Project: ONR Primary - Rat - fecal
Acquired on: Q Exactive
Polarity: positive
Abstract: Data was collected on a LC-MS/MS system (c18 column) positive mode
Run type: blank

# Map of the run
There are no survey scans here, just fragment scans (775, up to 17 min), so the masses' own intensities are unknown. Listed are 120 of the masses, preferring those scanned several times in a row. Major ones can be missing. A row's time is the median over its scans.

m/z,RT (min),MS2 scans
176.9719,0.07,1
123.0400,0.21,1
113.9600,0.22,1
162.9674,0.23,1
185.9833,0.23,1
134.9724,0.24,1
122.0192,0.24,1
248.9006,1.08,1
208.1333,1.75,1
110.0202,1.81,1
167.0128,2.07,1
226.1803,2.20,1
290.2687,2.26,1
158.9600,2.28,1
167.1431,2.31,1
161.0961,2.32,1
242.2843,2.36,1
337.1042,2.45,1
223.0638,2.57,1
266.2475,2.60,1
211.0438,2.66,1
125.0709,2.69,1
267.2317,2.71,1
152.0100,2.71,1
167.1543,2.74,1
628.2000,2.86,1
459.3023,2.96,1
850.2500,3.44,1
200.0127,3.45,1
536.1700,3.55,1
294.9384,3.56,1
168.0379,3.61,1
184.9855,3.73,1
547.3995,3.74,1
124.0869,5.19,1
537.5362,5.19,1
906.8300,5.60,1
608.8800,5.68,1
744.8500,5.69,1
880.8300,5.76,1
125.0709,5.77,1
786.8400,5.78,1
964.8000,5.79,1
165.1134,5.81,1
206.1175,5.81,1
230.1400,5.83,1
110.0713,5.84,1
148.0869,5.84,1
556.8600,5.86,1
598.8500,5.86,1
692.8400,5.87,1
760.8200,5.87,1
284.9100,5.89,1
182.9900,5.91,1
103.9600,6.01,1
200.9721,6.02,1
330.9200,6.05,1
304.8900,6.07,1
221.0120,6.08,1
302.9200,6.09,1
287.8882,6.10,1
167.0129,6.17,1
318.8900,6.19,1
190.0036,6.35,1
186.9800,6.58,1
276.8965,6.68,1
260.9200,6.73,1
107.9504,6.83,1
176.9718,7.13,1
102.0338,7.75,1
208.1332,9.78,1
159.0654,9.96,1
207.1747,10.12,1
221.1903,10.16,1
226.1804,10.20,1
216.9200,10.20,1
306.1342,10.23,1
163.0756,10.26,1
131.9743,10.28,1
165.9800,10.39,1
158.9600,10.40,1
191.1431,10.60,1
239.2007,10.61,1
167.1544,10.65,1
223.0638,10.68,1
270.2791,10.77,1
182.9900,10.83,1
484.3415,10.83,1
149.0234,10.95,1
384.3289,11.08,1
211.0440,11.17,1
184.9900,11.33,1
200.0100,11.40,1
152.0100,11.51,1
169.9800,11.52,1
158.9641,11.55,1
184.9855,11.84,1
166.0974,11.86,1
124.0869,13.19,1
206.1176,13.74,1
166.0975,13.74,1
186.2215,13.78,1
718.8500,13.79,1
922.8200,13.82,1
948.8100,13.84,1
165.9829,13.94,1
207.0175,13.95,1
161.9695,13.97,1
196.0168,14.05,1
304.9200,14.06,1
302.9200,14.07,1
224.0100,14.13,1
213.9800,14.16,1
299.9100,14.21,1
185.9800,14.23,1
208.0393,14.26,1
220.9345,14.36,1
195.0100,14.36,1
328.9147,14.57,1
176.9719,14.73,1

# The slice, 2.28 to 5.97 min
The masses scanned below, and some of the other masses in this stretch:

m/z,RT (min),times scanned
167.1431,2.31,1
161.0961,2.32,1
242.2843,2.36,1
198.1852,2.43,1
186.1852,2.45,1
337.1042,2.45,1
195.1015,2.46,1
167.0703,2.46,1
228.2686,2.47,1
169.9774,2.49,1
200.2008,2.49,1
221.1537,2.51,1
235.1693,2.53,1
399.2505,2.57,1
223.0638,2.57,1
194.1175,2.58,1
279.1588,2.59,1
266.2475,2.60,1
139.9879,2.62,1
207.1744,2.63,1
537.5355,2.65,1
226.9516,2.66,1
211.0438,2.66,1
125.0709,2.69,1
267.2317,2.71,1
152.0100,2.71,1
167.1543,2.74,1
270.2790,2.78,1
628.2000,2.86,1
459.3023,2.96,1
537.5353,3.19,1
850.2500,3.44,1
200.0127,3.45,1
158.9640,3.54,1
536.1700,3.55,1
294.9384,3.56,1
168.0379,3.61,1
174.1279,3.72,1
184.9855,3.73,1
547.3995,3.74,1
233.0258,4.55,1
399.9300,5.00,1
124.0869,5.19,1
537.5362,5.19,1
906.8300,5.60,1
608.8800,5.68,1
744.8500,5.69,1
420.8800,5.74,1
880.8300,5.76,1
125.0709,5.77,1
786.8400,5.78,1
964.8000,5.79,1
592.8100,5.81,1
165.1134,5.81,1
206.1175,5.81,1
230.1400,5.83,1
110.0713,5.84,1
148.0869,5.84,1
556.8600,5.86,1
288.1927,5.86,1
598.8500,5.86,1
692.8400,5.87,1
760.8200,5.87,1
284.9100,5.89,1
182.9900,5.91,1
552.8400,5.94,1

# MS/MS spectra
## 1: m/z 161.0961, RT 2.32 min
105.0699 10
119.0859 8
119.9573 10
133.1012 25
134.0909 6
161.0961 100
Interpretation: Composition C11H13O+; not identified further.
Peak assignments:
- 161.0961 C11H13O+ (precursor)
- 133.1012 C10H13+ loss of CO
- 119.0859 C9H11+ loss of C2H2O
- 105.0699 C8H9+ loss of C3H4O

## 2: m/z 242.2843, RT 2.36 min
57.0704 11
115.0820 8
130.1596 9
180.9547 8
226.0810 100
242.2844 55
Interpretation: Composition C16H36N+; not identified further. Some main peaks are unassigned, so the spectrum may be mixed.

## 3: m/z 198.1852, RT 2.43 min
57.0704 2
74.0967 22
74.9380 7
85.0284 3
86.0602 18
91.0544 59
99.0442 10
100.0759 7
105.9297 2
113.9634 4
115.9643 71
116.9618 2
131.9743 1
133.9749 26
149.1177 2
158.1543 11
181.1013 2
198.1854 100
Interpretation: Best ion formula, uncertain: C12H24NO+. This scan alone may not settle the call.
Peak assignments:
- 198.1854 C12H24NO+ (precursor)
- 158.1543 C9H20NO+ loss of C3H4
- 100.0759 C5H10NO+ loss of C7H14
- 91.0544 C7H7+
- 86.0602 C4H8NO+
- 74.0967 C4H12N+

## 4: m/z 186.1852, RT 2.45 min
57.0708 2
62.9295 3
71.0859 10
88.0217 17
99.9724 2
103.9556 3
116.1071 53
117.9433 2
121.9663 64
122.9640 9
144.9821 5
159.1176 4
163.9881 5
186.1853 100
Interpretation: C11H24NO+; most likely C11H23NO as [M+H]+. No structure assigned.

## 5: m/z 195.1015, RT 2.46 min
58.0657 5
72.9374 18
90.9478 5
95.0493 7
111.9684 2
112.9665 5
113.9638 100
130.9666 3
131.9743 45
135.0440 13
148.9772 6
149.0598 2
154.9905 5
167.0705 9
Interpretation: Best ion formula, uncertain: C11H15O3+. Some main peaks are unassigned, so the spectrum may be mixed.

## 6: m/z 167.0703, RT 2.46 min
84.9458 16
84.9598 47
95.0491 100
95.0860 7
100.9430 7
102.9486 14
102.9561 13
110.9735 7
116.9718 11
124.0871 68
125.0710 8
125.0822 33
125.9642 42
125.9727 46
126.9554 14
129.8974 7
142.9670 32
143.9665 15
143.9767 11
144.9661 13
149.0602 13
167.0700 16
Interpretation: Composition C9H11O3+; not identified further. May be an in-source fragment. Some main peaks are unassigned, so the spectrum may be mixed.

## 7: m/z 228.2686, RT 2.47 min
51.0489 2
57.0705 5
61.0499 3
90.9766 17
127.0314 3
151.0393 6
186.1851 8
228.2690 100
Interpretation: Best ion formula, uncertain: C15H34N+.

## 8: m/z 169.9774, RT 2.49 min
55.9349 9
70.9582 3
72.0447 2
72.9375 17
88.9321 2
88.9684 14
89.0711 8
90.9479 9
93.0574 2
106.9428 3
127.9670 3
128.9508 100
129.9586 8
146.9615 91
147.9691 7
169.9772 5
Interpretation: Reads as inorganic or metal-containing ion.

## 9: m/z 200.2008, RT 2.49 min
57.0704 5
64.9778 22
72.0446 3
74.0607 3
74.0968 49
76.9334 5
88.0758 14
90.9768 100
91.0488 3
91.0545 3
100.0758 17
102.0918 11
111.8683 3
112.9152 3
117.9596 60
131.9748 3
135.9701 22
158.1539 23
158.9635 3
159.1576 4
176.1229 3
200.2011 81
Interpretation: C12H26NO+; most likely C12H25NO as [M+H]+. No structure assigned.

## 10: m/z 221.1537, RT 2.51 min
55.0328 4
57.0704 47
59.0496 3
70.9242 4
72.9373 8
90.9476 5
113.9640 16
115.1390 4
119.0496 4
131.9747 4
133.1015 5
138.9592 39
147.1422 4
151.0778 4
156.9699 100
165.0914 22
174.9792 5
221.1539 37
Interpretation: Composition C14H21O2+; not identified further. This scan alone may not settle the call. Some main peaks are unassigned, so the spectrum may be mixed.

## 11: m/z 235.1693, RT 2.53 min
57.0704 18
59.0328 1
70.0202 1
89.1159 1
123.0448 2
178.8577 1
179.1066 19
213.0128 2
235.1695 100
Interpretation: [M+H]+ of C15H22O2; best candidate, uncertain: 3,5-Ditert-butyl-4-hydroxybenzaldehyde, CC(C)(C)c1cc(C=O)cc(C(C)(C)C)c1O.
Structure candidates for C15H22O2 [M+H]+, most likely first:
- 3,5-Ditert-butyl-4-hydroxybenzaldehyde, CC(C)(C)c1cc(C=O)cc(C(C)(C)C)c1O 0.54
- 3,5-Di-tert-butylsalicylaldehyde, CC(C)(C)c1cc(C=O)c(O)c(C(C)(C)C)c1 0.06
- something else 0.40
Peak assignments:
- 235.1695 C15H23O2+ (precursor)
- 179.1066 C11H15O2+ loss of C4H8
- 123.0448 C7H7O2+
- 57.0704 C4H9+

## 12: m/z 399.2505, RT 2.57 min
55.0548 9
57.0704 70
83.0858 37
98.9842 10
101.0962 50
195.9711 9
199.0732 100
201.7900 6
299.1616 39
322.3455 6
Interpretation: [M+H]+ of C18H39O7P; best candidate, uncertain: Tri(butoxyethyl)phosphate, CCCCOCCOP(=O)(OCCOCCCC)OCCOCCCC.
Structure candidates for C18H39O7P [M+H]+, most likely first:
- Tri(butoxyethyl)phosphate, CCCCOCCOP(=O)(OCCOCCCC)OCCOCCCC 0.55
- something else 0.45
Peak assignments:
- 299.1616 C12H28O6P+
- 199.0732 C6H16O5P+
- 101.0962 C6H13O+
- 98.9842 H4O4P+
- 83.0858 C6H11+
- 57.0704 C4H9+
- 55.0548 C4H7+

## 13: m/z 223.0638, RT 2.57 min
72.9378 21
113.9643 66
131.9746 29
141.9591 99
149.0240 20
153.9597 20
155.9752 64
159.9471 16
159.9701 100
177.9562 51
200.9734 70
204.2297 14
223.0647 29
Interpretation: Reads as inorganic or metal-containing ion.

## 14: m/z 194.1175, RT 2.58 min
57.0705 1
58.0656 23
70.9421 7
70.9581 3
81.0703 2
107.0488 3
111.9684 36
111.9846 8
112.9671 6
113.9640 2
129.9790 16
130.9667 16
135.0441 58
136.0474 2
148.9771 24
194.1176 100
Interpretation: C11H16NO2+; most likely C11H16NO2 as [M]+. No structure assigned.

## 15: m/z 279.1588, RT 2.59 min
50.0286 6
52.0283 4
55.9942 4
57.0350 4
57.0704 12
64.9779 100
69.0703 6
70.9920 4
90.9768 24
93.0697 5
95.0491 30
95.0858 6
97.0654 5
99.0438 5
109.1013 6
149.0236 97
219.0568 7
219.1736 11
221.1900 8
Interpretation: Composition C16H23O4+; not identified further. Likely class: Benzene and substituted derivatives.
Peak assignments:
- 149.0236 C8H5O3+
- 109.1013 C8H13+
- 99.0438 C5H7O2+
- 97.0654 C6H9O+
- 95.0858 C7H11+
- 95.0491 C6H7O+
- 93.0697 C7H9+
- 69.0703 C5H9+
- 57.0704 C4H9+

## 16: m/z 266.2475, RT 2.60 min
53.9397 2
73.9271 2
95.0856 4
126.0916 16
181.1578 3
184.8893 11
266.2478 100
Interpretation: Composition C17H32NO+; not identified further. This scan alone may not settle the call.
Peak assignments:
- 266.2478 C17H32NO+ (precursor)
- 126.0916 C7H12NO+
- 95.0856 C7H11+

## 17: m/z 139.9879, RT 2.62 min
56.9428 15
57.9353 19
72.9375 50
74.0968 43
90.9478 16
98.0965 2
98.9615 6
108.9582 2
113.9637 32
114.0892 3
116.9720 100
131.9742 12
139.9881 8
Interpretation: Reads as inorganic or metal-containing ion.

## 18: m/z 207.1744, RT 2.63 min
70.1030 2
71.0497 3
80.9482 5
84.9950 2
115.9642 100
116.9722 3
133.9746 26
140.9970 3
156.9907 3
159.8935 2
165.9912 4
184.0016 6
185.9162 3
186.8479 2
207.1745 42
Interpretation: Best ion formula, uncertain: C14H23O+. This spectrum alone may not be enough to confirm it. Some main peaks are unassigned, so the spectrum may be mixed.

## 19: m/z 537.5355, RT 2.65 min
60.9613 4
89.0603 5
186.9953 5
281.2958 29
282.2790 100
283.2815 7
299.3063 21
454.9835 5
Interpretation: Tentatively N-[2-(hexadecanoylamino)ethyl]hexadecanamide, CCCCCCCCCCCCCCCC(=O)NCCNC(=O)CCCCCCCCCCCCCCC or a related isomer (C34H68N2O2, [M+H]+).
Structure candidates for C34H68N2O2 [M+H]+, most likely first:
- N-[2-(hexadecanoylamino)ethyl]hexadecanamide, CCCCCCCCCCCCCCCC(=O)NCCNC(=O)CCCCCCCCCCCCCCC 0.39
- something else 0.61
Peak assignments:
- 299.3063 C18H39N2O+
- 282.2790 C18H36NO+
- 281.2958 C18H37N2+

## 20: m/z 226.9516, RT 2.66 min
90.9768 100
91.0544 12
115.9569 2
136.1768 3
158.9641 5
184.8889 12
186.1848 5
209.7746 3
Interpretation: Reads as salt cluster ion.

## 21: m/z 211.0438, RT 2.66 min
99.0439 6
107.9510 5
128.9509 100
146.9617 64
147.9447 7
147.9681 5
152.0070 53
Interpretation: Reads as inorganic or metal-containing ion.

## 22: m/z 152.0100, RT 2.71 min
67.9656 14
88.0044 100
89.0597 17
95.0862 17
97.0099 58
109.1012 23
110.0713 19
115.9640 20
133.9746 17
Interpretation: Formula: undetermined. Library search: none.

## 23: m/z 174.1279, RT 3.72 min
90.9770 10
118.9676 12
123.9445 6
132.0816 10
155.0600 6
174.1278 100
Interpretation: C12H16N+; most likely C12H15N as [M+H]+. No structure assigned.

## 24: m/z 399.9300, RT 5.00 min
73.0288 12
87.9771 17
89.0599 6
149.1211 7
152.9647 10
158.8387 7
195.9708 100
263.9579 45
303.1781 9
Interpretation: Reads as inorganic or metal-containing ion.

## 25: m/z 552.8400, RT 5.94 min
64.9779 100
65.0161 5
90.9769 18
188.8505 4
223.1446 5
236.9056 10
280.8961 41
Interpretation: Reads as inorganic or metal-containing ion.

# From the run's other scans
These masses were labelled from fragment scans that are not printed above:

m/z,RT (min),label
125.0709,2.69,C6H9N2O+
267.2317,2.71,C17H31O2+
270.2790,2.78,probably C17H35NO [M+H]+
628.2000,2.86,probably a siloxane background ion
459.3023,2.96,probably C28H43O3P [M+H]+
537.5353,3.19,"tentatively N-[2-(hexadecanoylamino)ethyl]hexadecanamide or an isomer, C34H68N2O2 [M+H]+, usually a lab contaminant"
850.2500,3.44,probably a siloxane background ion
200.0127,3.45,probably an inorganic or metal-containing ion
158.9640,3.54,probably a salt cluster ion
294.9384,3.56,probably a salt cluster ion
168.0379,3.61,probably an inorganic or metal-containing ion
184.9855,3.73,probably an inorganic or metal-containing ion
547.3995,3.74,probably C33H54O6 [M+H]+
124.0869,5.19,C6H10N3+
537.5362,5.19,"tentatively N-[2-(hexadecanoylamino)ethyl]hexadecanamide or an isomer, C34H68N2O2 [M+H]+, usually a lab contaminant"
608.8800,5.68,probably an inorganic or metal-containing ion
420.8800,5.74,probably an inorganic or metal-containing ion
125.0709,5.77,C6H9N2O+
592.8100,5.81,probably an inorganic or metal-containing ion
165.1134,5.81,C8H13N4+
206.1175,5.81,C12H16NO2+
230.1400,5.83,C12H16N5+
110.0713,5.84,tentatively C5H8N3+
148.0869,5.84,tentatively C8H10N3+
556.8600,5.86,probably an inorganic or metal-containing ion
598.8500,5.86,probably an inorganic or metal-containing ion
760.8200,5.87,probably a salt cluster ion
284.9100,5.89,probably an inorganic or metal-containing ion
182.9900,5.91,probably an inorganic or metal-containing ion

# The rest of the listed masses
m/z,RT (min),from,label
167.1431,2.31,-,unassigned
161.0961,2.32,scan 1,C11H13O+
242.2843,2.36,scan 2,probably C16H36N+ (the spectrum may be mixed)
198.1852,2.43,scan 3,tentatively C12H24NO+
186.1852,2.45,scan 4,probably C11H23NO [M+H]+
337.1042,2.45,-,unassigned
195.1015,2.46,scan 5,tentatively C11H15O3+ (the spectrum may be mixed)
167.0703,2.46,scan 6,probably C9H11O3+ (the spectrum may be mixed)
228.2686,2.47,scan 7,tentatively C15H34N+
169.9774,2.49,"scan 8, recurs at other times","probably an inorganic or metal-containing ion (perhaps background, or a peak's tail)"
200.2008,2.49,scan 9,probably C12H25NO [M+H]+
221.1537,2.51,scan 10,probably C14H21O2+ (the spectrum may be mixed)
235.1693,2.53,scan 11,"tentatively 3,5-Ditert-butyl-4-hydroxybenzaldehyde, C15H22O2 [M+H]+, usually a lab contaminant"
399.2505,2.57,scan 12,"tentatively Tri(butoxyethyl)phosphate, C18H39O7P [M+H]+, usually a lab contaminant"
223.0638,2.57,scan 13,probably an inorganic or metal-containing ion
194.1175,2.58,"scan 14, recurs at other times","probably C11H16NO2 [M]+ (perhaps background, or a peak's tail)"
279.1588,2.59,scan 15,C16H23O4+
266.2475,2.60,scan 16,probably C17H32NO+
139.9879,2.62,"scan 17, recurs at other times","probably an inorganic or metal-containing ion (perhaps background, or a peak's tail)"
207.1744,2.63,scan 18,tentatively C14H23O+ (the spectrum may be mixed)
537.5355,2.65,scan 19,"tentatively N-[2-(hexadecanoylamino)ethyl]hexadecanamide or an isomer, C34H68N2O2 [M+H]+, usually a lab contaminant"
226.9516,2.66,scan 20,probably a salt cluster ion
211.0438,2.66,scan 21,probably an inorganic or metal-containing ion
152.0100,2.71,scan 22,unassigned
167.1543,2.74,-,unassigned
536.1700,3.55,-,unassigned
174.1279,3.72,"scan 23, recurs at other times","probably C12H15N [M+H]+ (perhaps background, or a peak's tail)"
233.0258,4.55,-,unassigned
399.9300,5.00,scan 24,probably an inorganic or metal-containing ion
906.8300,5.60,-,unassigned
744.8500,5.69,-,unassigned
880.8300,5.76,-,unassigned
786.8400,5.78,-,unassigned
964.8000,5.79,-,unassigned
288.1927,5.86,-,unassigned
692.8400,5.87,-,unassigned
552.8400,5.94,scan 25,probably an inorganic or metal-containing ion